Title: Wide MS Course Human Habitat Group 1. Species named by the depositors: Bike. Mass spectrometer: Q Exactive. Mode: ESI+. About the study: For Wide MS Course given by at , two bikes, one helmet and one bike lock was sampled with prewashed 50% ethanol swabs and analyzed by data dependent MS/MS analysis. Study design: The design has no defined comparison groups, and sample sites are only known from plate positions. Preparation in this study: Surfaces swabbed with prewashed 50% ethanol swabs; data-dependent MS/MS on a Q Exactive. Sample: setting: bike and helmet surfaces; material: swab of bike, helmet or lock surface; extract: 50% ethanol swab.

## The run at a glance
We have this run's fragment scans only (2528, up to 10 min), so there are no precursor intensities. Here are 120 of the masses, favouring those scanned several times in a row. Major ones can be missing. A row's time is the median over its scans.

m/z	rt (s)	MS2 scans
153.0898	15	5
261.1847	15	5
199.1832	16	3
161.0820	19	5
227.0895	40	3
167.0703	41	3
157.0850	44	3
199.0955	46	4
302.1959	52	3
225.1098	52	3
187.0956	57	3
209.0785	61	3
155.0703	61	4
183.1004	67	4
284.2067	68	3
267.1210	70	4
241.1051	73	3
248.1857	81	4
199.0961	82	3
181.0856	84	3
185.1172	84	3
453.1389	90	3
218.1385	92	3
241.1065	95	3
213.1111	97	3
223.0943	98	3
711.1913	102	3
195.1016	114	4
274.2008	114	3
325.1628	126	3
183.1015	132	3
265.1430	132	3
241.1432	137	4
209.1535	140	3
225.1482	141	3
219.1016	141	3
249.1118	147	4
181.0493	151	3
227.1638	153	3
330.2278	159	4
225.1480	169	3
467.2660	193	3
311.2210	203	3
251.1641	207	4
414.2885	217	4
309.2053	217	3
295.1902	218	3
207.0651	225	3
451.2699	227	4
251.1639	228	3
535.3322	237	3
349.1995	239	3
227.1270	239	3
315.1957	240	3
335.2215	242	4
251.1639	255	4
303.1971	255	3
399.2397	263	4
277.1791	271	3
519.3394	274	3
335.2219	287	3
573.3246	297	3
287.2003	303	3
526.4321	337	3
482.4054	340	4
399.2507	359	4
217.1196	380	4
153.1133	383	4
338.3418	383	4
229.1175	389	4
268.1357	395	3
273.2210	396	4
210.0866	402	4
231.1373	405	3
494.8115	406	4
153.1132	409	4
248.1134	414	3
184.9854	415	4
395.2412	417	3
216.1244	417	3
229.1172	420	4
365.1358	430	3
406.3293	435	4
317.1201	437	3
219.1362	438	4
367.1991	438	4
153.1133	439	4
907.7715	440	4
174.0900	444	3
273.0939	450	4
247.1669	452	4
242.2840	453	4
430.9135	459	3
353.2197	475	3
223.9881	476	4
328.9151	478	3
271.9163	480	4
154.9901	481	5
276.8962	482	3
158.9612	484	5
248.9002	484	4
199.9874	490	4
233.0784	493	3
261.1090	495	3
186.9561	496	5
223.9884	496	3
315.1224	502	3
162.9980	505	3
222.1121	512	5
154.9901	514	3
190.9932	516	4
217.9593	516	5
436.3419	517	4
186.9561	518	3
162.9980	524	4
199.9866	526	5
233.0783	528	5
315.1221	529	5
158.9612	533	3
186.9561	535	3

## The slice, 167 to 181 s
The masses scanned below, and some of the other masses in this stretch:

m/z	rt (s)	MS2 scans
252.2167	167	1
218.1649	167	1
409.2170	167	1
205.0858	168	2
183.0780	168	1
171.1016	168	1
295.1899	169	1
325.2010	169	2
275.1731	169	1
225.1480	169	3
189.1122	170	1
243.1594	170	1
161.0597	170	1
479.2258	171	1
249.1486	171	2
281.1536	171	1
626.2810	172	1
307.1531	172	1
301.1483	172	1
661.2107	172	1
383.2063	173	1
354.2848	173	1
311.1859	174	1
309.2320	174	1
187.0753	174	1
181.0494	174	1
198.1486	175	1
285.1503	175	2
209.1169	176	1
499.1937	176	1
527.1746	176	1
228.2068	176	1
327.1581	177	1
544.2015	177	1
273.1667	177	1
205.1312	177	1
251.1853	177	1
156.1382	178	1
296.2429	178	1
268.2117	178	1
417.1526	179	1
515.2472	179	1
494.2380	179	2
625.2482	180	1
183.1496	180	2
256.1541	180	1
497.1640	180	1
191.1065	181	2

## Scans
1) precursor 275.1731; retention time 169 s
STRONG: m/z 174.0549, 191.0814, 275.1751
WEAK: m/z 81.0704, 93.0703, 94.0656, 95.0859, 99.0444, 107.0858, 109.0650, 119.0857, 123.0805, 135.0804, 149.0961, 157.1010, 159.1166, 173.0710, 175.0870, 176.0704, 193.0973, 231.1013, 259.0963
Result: Small ions: 119.0857 C9H11+, 109.0650 C7H9O+, 107.0858 C8H11+, 99.0444 C5H7O2+, 95.0859 C7H11+, 94.0656 C6H8N+, 93.0703 C7H9+, 81.0704 C6H9+. No confident formula. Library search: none.

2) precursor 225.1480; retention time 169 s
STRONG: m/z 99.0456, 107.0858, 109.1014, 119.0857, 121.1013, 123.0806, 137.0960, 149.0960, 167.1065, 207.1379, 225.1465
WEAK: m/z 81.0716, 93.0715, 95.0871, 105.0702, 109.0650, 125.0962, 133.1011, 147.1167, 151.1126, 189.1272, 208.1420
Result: C13H21O3+; most likely C13H20O3 as [M+H]+. No structure assigned. Estimated probability 0.89.
Fragment ions:
  225.1465 precursor
  207.1379 C13H19O2+ (H2O lost)
  189.1272 C13H17O+ (2 H2O lost)
  167.1065 C10H15O2+ (C3H6O lost)
  151.1126 C10H15O+ (C3H6O2 lost)
  147.1167 C11H15+ (C2H6O3 lost)
  137.0960 C9H13O+ (C4H8O2 lost)
  119.0857 C9H11+
  109.1014 C8H13+
  109.0650 C7H9O+
  107.0858 C8H11+
  105.0702 C8H9+

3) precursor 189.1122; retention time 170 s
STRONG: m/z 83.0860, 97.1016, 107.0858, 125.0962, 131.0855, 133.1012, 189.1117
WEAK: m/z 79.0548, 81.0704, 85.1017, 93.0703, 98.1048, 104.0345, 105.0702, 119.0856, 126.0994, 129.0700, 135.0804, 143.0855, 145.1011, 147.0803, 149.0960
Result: C9H17O4+; most likely C9H16O4 as [M+H]+. No structure assigned. This scan alone may not settle the call. Estimated probability 0.92.
Fragment ions:
  189.1117 precursor
  107.0858 C8H11+
  105.0702 C8H9+
  97.1016 C7H13+ (C2H4O4 lost)
  93.0703 C7H9+
  85.1017 C6H13+
  83.0860 C6H11+
  81.0704 C6H9+
  79.0548 C6H7+
Ranked candidates for C9H16O4 [M+H]+:
  Azelaic acid, O=C(O)CCCCCCCC(=O)O: 0.25
  none of these: 0.75

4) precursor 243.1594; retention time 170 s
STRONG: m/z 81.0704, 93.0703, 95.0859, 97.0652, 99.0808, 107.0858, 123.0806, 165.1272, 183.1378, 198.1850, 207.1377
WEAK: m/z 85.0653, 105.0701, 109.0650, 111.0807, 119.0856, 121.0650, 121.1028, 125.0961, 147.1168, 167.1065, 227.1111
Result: C13H23O4+; most likely C13H22O4 as [M+H]+. No structure assigned. Estimated probability 0.95.
Fragment ions:
  207.1377 C13H19O2+ (2 H2O lost)
  183.1378 C11H19O2+ (C2H4O2 lost)
  167.1065 C10H15O2+ (C3H8O2 lost)
  165.1272 C11H17O+ (C2H6O3 lost)
  147.1168 C11H15+
  121.0650 C8H9O+
  119.0856 C9H11+
  111.0807 C7H11O+
  109.0650 C7H9O+
  107.0858 C8H11+
  105.0701 C8H9+
  99.0808 C6H11O+
  97.0652 C6H9O+
  95.0859 C7H11+
  93.0703 C7H9+
  85.0653 C5H9O+
  81.0704 C6H9+

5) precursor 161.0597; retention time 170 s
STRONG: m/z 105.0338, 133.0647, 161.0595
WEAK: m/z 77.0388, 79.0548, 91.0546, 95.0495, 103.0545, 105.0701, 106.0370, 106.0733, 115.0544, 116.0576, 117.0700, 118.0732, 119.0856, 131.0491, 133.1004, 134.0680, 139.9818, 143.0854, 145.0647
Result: Composition C10H9O2+; not identified further. Estimated probability 1.00.
Fragment ions:
  161.0595 precursor
  133.0647 C9H9O+ (CO lost)
  131.0491 C9H7O+ (CH2O lost)
  117.0700 C9H9+ (CO2 lost)
  115.0544 C9H7+ (CH2O2 lost)
  105.0701 C8H9+ (C2O2 lost)
  105.0338 C7H5O+ (C3H4O lost)
  103.0545 C8H7+ (C2H2O2 lost)

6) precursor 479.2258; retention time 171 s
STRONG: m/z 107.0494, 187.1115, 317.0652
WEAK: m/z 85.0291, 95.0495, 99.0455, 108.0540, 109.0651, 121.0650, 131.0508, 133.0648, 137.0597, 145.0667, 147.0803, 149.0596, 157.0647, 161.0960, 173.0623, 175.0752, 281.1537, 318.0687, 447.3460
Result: Tentatively OCC1OC(OC(CCc2ccc(O)cc2)CC(O)CCc2ccc(O)cc2)C(O)C(O)C1O or a related isomer (C25H34O9, [M+H]+). Estimated probability 0.52.
Fragment ions:
  281.1537 C19H21O2+
  187.1115 C13H15O+
  175.0752 C11H11O2+
  161.0960 C11H13O+
  157.0647 C11H9O+
  149.0596 C9H9O2+
  147.0803 C10H11O+
  137.0597 C8H9O2+
  133.0648 C9H9O+
  121.0650 C8H9O+
  107.0494 C7H7O+
  95.0495 C6H7O+
  85.0291 C4H5O2+
Ranked candidates for C25H34O9 [M+H]+:
  OCC1OC(OC(CCc2ccc(O)cc2)CC(O)CCc2ccc(O)cc2)C(O)C(O)C1O: 0.19
  none of these: 0.81

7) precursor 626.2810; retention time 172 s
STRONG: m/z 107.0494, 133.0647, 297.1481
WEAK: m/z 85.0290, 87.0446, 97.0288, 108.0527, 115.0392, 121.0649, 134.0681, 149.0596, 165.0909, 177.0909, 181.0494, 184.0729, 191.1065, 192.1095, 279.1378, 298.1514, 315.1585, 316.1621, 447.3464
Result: C30H44NO13+; most likely C30H40O13 as [M+NH4]+. No structure assigned. Estimated probability 1.00.
Fragment ions:
  315.1585 C19H23O4+
  297.1481 C19H21O3+
  191.1065 C12H15O2+
  177.0909 C11H13O2+
  165.0909 C10H13O2+
  149.0596 C9H9O2+
  133.0647 C9H9O+
  115.0392 C5H7O3+
  107.0494 C7H7O+
  97.0288 C5H5O2+
  87.0446 C4H7O2+
Ranked candidates for C30H40O13 [M+NH4]+:
  O=C(CCc1ccc(O)cc1)CC(CCc1ccc(O)cc1)OC1OC(CO)C(O)C(O)C1OC1OCC(O)(CO)C1O: 0.05
  O=C(CCc1ccc(O)cc1)CC(CCc1ccc(O)cc1)OC1OC(COC2OC(CO)C(O)C2O)C(O)C(O)C1O: 0.04
  O=C(CCc1ccc(O)cc1)CC(CCc1ccc(O)cc1)OC1OC(COC2OCC(O)(CO)C2O)C(O)C(O)C1O: 0.04
  O=C(CCc1ccc(O)cc1)CC(CCc1ccc(O)cc1)OC1OCC(O)C(OC2OC(CO)C(O)C(O)C2O)C1O: 0.03
  none of these: 0.84

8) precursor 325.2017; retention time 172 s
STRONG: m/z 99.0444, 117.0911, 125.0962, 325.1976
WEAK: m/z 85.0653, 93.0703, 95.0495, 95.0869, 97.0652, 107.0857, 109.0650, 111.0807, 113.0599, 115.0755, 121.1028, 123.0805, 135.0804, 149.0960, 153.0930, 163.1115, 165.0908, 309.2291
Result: Small ions: 163.1115 C11H15O+, 117.0911 C6H13O2+, 115.0755 C6H11O2+, 113.0599 C6H9O2+, 111.0807 C7H11O+, 109.0650 C7H9O+, 107.0857 C8H11+, 99.0444 C5H7O2+, 97.0652 C6H9O+, 95.0495 C6H7O+, 93.0703 C7H9+, 85.0653 C5H9O+. Ranked ion formulas (unconfirmed): C18H29O5+ 0.16. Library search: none. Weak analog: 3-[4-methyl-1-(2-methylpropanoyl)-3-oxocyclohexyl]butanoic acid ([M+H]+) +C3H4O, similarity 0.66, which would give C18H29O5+.

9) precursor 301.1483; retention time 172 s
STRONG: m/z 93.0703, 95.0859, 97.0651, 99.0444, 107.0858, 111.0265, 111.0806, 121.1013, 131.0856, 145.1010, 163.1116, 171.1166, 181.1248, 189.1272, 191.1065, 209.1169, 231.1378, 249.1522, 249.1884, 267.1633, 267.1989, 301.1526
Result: Small ions: 171.1166 C13H15+, 163.1116 C11H15O+, 145.1010 C11H13+, 131.0856 C10H11+, 111.0806 C7H11O+, 107.0858 C8H11+, 99.0444 C5H7O2+, 97.0651 C6H9O+, 95.0859 C7H11+, 93.0703 C7H9+. No confident formula. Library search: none.

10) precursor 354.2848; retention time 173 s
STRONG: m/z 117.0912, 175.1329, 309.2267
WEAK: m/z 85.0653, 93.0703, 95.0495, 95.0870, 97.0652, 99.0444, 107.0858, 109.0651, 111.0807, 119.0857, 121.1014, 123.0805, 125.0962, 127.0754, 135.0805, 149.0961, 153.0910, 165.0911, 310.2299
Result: C17H40NO6+; most likely C17H36O6 as [M+NH4]+. No structure assigned. Estimated probability 0.90.
Fragment ions:
  309.2267 C15H33O6+ (C2H7N lost)
  175.1329 C9H19O3+
  165.0911 C10H13O2+
  153.0910 C9H13O2+
  127.0754 C7H11O2+
  119.0857 C9H11+
  117.0912 C6H13O2+
  111.0807 C7H11O+
  109.0651 C7H9O+
  107.0858 C8H11+
  99.0444 C5H7O2+
  97.0652 C6H9O+
  95.0495 C6H7O+
  93.0703 C7H9+
  85.0653 C5H9O+
Ranked candidates for C17H36O6 [M+NH4]+:
  CCOCC(C)OCC(C)OCC(C)OCC(C)OCC(C)O: 0.17
  CCOC(C)COC(C)COC(C)COC(C)COC(C)CO: 0.05
  none of these: 0.78

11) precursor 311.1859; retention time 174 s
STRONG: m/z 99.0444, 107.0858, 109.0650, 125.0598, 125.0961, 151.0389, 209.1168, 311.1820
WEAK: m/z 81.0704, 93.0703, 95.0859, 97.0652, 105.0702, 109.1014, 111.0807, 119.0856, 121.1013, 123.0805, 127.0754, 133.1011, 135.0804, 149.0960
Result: Ranked ion formulas (unconfirmed): C17H27O5+ 0.78. Assuming C17H27O5+: assigned ions: 209.1168 C12H17O3+, 151.0389 C8H7O3+, 127.0754 C7H11O2+, 125.0598 C7H9O2+, 119.0856 C9H11+, 111.0807 C7H11O+, 109.1014 C8H13+, 109.0650 C7H9O+, 107.0858 C8H11+, 105.0702 C8H9+, 99.0444 C5H7O2+, 97.0652 C6H9O+, 95.0859 C7H11+, 93.0703 C7H9+, 81.0704 C6H9+. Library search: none. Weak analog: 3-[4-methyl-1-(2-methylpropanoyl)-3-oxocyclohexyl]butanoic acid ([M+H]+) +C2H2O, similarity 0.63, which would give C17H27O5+.

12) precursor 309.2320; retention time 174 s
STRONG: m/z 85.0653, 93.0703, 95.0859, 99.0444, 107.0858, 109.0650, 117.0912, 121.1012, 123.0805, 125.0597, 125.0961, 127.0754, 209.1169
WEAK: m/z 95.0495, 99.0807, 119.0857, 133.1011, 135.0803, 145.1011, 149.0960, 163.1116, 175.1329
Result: Small ions: 145.1011 C11H13+, 119.0857 C9H11+, 117.0912 C6H13O2+, 109.0650 C7H9O+, 107.0858 C8H11+, 99.0807 C6H11O+, 99.0444 C5H7O2+, 95.0859 C7H11+, 95.0495 C6H7O+, 93.0703 C7H9+, 85.0653 C5H9O+. No confident formula. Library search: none.

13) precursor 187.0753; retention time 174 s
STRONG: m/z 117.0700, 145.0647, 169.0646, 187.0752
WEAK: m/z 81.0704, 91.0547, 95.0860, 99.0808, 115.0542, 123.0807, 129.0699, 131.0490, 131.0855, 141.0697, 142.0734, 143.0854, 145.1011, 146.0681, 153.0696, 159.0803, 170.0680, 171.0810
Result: Composition C12H11O2+; not identified further. Estimated probability 0.99.
Fragment ions:
  187.0752 precursor
  169.0646 C12H9O+ (H2O lost)
  159.0803 C11H11O+ (CO lost)
  145.0647 C10H9O+ (C2H2O lost)
  143.0854 C11H11+ (CO2 lost)
  141.0697 C11H9+ (CH2O2 lost)
  131.0855 C10H11+ (C2O2 lost)
  129.0699 C10H9+ (C2H2O2 lost)
  117.0700 C9H9+ (C3H2O2 lost)

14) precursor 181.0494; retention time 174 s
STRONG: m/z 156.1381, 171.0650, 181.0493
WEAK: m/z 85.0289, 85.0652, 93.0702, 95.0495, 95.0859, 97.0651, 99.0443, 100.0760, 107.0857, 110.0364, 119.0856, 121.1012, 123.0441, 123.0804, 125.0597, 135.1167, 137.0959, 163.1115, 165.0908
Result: Composition C9H9O4+; not identified further. This scan alone may not settle the call.

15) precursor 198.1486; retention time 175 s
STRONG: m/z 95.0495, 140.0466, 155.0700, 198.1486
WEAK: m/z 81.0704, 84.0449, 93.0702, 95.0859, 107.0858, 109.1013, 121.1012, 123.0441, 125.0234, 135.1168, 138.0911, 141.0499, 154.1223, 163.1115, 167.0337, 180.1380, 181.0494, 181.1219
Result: Composition C11H20NO2+; not identified further. Some main peaks are unassigned, so the spectrum may be mixed.

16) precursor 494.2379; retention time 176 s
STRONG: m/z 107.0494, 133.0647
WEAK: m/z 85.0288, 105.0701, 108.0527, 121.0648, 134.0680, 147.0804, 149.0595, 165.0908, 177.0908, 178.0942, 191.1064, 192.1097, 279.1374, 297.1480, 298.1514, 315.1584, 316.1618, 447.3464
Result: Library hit: 1,7-bis(4-hydroxyphenyl)-5-[(2R,3R,4S,5S,6R)-3,4,5-trihydroxy-6-(hydroxymethyl)oxan-2-yl]oxyheptan-3-one; C25H32O9; [M+NH4]+; C(Cc1ccc(O)cc1)C(CC(=O)CCc1ccc(O)cc1)OC1OC(CO)C(O)C(O)C1O. A positional isomer or stereoisomer could give the same spectrum.
Fragment ions:
  315.1584 C19H23O4+
  297.1480 C19H21O3+
  191.1064 C12H15O2+
  177.0908 C11H13O2+
  165.0908 C10H13O2+
  149.0595 C9H9O2+
  147.0804 C10H11O+
  133.0647 C9H9O+
  121.0648 C8H9O+
  107.0494 C7H7O+
  105.0701 C8H9+
  85.0288 C4H5O2+

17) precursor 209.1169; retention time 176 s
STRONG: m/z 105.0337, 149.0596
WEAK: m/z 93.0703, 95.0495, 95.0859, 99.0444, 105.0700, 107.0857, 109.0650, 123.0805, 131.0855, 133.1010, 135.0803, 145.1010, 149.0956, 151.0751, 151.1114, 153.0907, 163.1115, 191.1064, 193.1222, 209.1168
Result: Composition C12H17O3+; not identified further. Estimated probability 1.00.
Fragment ions:
  209.1168 precursor
  191.1064 C12H15O2+ (H2O lost)
  163.1115 C11H15O+ (CH2O2 lost)
  151.0751 C9H11O2+ (C3H6O lost)
  149.0596 C9H9O2+ (C3H8O lost)
  145.1010 C11H13+ (CH2O2 + H2O lost)
  109.0650 C7H9O+
  107.0857 C8H11+
  105.0337 C7H5O+
  99.0444 C5H7O2+
  95.0859 C7H11+
  95.0495 C6H7O+

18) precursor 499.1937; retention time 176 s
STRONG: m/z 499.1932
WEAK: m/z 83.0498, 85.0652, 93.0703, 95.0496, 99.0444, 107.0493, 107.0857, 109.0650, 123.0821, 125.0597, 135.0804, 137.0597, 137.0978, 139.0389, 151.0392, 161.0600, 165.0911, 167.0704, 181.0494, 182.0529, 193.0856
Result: Comes out with scan 16, and the two masses fit one molecule, C25H32O9, as [M+NH4]+ there and [M+Na]+ here. Going by this scan only: Likely O=C(CCc1ccc(O)cc1)CC(CCc1ccc(O)cc1)OC1OC(CO)C(O)C(O)C1O or a close isomer (C25H32O9, [M+Na]+). Estimated probability 0.74. Class: Diarylheptanoids. Another ion of the same compound would help confirm this.
Fragment ions:
  499.1932 precursor
  193.0856 C11H13O3+
  181.0494 C9H9O4+
  167.0704 C9H11O3+
  165.0911 C10H13O2+
  161.0600 C10H9O2+
  151.0392 C8H7O3+
  139.0389 C7H7O3+
  137.0597 C8H9O2+
  125.0597 C7H9O2+
  109.0650 C7H9O+
  107.0857 C8H11+
  107.0493 C7H7O+
  99.0444 C5H7O2+
  95.0496 C6H7O+
  93.0703 C7H9+
  85.0652 C5H9O+
  83.0498 C5H7O+

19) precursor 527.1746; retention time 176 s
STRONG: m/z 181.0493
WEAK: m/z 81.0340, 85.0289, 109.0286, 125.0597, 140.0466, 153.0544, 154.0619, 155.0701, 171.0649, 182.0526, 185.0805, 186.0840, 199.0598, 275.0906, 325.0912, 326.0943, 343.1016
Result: Tentatively COc1cc(C(=O)OCC2OC(Oc3cc(OC)c(OC)c(OC)c3)C(O)C(O)C2O)cc(OC)c1O or a related isomer (C24H30O13, [M+H]+). Estimated probability 0.53.
Fragment ions:
  325.0912 C15H17O8+
  199.0598 C9H11O5+
  185.0805 C9H13O4+
  181.0493 C9H9O4+
  155.0701 C8H11O3+
  153.0544 C8H9O3+
Ranked candidates for C24H30O13 [M+H]+:
  COc1cc(C(=O)OCC2OC(Oc3cc(OC)c(OC)c(OC)c3)C(O)C(O)C2O)cc(OC)c1O: 0.12
  COc1cc(OC)c(OC2OC(COC(=O)c3cc(OC)c(O)c(OC)c3)C(O)C(O)C2O)c(OC)c1 (in silico): 0.04
  none of these: 0.84

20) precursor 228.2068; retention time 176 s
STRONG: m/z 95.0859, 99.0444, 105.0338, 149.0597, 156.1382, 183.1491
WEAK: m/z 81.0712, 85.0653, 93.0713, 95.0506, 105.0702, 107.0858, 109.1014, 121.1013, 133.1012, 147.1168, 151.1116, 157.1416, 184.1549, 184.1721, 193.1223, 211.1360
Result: Ion formula probably C12H26N3O+. This scan alone may not settle the call. Estimated probability 0.84.
Fragment ions:
  183.1491 C10H19N2O+ (C2H7N lost)
  156.1382 C9H18NO+ (C3H8N2 lost)
  109.1014 C8H13+
  107.0858 C8H11+
  105.0702 C8H9+
  105.0338 C7H5O+
  95.0859 C7H11+
  85.0653 C5H9O+

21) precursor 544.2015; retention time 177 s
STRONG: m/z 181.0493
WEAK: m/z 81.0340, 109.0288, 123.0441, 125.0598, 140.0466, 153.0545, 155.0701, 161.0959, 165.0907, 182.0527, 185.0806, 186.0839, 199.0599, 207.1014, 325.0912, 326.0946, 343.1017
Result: Elutes with scan 19, and together they fit one molecule, C24H30O13, as [M+H]+ there and [M+NH4]+ here. Tentatively COc1cc(C(=O)OCC2OC(Oc3cc(OC)c(OC)c(OC)c3)C(O)C(O)C2O)cc(OC)c1O or a related isomer (C24H30O13, [M+NH4]+). Estimated probability 0.53.
Fragment ions:
  343.1017 C15H19O9+
  325.0912 C15H17O8+
  199.0599 C9H11O5+
  185.0806 C9H13O4+
  181.0493 C9H9O4+
  153.0545 C8H9O3+
Ranked candidates for C24H30O13 [M+NH4]+:
  COc1cc(C(=O)OCC2OC(Oc3cc(OC)c(OC)c(OC)c3)C(O)C(O)C2O)cc(OC)c1O: 0.38
  none of these: 0.62

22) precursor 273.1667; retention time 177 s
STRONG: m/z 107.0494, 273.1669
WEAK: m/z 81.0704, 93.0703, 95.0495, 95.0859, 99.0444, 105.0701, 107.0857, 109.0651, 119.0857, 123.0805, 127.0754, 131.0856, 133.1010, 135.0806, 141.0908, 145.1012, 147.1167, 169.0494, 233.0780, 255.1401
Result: [M+Na]+ of C12H26O5; best candidate, uncertain: Tetraethyleneglycol monobutyl ether, CCCCOCCOCCOCCOCCO. Another ion of the same compound would help confirm this. Estimated probability 0.61.
Fragment ions:
  273.1669 precursor
  107.0494 C7H7O+
  99.0444 C5H7O2+
  95.0859 C7H11+

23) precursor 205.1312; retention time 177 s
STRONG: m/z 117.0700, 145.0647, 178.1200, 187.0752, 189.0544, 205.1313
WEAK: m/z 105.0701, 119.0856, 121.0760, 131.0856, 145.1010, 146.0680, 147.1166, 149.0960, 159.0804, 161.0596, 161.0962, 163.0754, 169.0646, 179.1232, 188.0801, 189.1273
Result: Ion formula probably C10H18N2NaO+. This scan alone may not settle the call. Some main peaks are unassigned, so the spectrum may be mixed.

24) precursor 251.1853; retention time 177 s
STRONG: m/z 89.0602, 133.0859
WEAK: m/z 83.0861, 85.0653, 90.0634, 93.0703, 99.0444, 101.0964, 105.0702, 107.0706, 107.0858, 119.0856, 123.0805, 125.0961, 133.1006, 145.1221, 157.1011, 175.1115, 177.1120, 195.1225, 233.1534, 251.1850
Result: Comes out with scan 22, and the two masses fit one molecule, C12H26O5, as [M+Na]+ there and [M+H]+ here. Tentative: Tetraethyleneglycol monobutyl ether (C12H26O5, [M+H]+), CCCCOCCOCCOCCOCCO, or a close isomer.
Fragment ions:
  251.1850 precursor
  195.1225 C8H19O5+ (C4H8 lost)
  177.1120 C8H17O4+ (C4H10O lost)
  145.1221 C8H17O2+
  107.0706 C4H11O3+
  101.0964 C6H13O+
  89.0602 C4H9O2+
  83.0861 C6H11+

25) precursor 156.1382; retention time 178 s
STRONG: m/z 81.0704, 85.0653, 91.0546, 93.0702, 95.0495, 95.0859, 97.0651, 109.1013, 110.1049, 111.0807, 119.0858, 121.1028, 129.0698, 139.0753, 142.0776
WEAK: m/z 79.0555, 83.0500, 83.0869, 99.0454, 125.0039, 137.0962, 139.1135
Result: Composition C9H18NO+; not identified further.

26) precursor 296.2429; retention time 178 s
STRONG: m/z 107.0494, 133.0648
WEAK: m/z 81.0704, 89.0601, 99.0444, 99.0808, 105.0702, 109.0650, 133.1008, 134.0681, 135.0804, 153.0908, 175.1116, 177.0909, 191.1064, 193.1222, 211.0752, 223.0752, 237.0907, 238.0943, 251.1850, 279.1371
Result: No confident formula. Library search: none.

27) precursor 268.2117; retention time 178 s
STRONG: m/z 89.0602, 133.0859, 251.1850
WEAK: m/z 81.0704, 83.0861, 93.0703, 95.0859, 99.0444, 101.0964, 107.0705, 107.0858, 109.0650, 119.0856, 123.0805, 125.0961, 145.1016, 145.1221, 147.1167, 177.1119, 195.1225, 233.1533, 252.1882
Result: Comes out with scan 22, and the two masses fit one molecule, C12H26O5, as [M+Na]+ there and [M+NH4]+ here. [M+NH4]+ of C12H26O5; best candidate, uncertain: Tetraethyleneglycol monobutyl ether, CCCCOCCOCCOCCOCCO. Estimated probability 0.65.
Fragment ions:
  251.1850 C12H27O5+ (NH3 lost)
  195.1225 C8H19O5+ (C4H11N lost)
  147.1167 C11H15+
  145.1221 C8H17O2+
  145.1016 C11H13+
  119.0856 C9H11+
  109.0650 C7H9O+
  107.0858 C8H11+
  107.0705 C4H11O3+
  101.0964 C6H13O+
  99.0444 C5H7O2+
  95.0859 C7H11+
  93.0703 C7H9+
  89.0602 C4H9O2+
  83.0861 C6H11+
  81.0704 C6H9+
Ranked candidates for C12H26O5 [M+NH4]+:
  Tetraethyleneglycol monobutyl ether, CCCCOCCOCCOCCOCCO: 0.65
  none of these: 0.35

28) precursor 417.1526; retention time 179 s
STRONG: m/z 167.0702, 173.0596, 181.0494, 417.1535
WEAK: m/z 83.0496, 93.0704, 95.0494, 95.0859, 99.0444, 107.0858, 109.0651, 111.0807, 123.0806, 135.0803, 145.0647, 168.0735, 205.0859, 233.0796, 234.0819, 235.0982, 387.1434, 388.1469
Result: Composition C22H25O8+; not identified further. Estimated probability 0.97.
Fragment ions:
  417.1535 precursor
  387.1434 C21H23O7+ (CH2O lost)
  205.0859 C12H13O3+
  181.0494 C9H9O4+
  173.0596 C11H9O2+
  167.0702 C9H11O3+
  145.0647 C10H9O+
  109.0651 C7H9O+
  99.0444 C5H7O2+
  95.0859 C7H11+
  95.0494 C6H7O+
  93.0704 C7H9+

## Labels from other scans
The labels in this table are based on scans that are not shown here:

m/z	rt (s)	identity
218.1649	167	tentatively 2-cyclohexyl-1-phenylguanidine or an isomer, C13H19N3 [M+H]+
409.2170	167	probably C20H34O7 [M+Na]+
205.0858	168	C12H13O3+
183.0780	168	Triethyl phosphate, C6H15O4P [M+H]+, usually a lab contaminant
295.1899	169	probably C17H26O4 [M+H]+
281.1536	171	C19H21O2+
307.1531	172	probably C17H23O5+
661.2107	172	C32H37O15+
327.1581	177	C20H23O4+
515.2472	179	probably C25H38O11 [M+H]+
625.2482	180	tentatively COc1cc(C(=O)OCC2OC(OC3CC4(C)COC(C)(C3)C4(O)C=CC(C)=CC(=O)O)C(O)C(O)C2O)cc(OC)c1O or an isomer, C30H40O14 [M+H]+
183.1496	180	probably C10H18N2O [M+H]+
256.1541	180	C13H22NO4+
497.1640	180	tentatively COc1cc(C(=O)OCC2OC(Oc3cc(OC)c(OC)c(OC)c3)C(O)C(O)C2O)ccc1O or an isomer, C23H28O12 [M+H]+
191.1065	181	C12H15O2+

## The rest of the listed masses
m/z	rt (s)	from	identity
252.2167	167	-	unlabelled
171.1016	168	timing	probably [M+H-H2O]+ of the molecule that gives 189.1122 (C9H16O4)
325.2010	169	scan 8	unlabelled
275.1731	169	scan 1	unlabelled
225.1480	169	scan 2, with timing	probably [M+H-H2O]+ of the molecule that gives 243.1594 (C13H22O4)
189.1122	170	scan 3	probably C9H16O4 [M+H]+
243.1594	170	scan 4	probably C13H22O4 [M+H]+
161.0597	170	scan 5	C10H9O2+
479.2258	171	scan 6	tentatively OCC1OC(OC(CCc2ccc(O)cc2)CC(O)CCc2ccc(O)cc2)C(O)C(O)C1O or an isomer, C25H34O9 [M+H]+
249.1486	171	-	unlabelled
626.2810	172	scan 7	probably C30H40O13 [M+NH4]+
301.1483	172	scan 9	unlabelled
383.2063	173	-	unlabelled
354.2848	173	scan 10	probably C17H36O6 [M+NH4]+
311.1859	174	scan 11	unlabelled
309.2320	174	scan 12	unlabelled
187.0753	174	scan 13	C12H11O2+
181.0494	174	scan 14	probably C9H9O4+
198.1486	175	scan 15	probably C11H20NO2+ (the spectrum may be mixed)
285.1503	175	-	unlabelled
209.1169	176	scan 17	C12H17O3+
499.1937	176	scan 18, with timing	likely O=C(CCc1ccc(O)cc1)CC(CCc1ccc(O)cc1)OC1OC(CO)C(O)C(O)C1O or an isomer, C25H32O9 [M+Na]+, though it may just be [M+Na]+ of the molecule that gives 494.2380 (C25H32O9)
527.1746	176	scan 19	tentatively COc1cc(C(=O)OCC2OC(Oc3cc(OC)c(OC)c(OC)c3)C(O)C(O)C2O)cc(OC)c1O or an isomer, C24H30O13 [M+H]+
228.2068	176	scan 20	tentatively C12H26N3O+
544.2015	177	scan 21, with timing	probably [M+NH4]+ of the molecule that gives 527.1746 (C24H30O13)
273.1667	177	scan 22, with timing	probably [M+Na]+ of the molecule that gives 251.1853 (tentatively Tetraethyleneglycol monobutyl ether or an isomer), usually a lab contaminant
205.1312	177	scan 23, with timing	probably [M+Na]+ of the molecule that gives 183.1496 (C10H18N2O)
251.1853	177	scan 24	tentatively Tetraethyleneglycol monobutyl ether or an isomer, C12H26O5 [M+H]+, usually a lab contaminant
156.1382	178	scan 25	probably C9H18NO+
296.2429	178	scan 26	unlabelled
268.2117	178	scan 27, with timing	probably [M+NH4]+ of the molecule that gives 251.1853 (tentatively Tetraethyleneglycol monobutyl ether or an isomer), usually a lab contaminant
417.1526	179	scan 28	C22H25O8+
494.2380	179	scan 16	putatively 1,7-bis(4-hydroxyphenyl)-5-[(2R,3R,4S,5S,6R)-3,4,5-trihydroxy-6-(hydroxymethyl)oxan-2-yl]oxyheptan-3-one or an isomer, C25H32O9 [M+NH4]+

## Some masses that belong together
- At 170 s, 2 masses probably come from one molecule, C9H16O4: 189.1122 [M+H]+ and 171.1016 [M+H-H2O]+.
- At 170 s, 2 masses probably come from one molecule, C13H22O4: 243.1594 [M+H]+ and 225.1480 [M+H-H2O]+.
- At 176 s, 2 masses probably come from one molecule, tentatively COc1cc(C(=O)OCC2OC(Oc3cc(OC)c(OC)c(OC)c3)C(O)C(O)C2O)cc(OC)c1O or an isomer (C24H30O13): 527.1746 [M+H]+ and 544.2015 [M+NH4]+.
- At 177 s, 3 masses probably come from one molecule, tentatively Tetraethyleneglycol monobutyl ether or an isomer (C12H26O5), usually a lab contaminant: 251.1853 [M+H]+, 273.1667 [M+Na]+ and 268.2117 [M+NH4]+.
- At 180 s, 2 masses probably come from one molecule, C10H18N2O: 183.1496 [M+H]+ and 205.1312 [M+Na]+.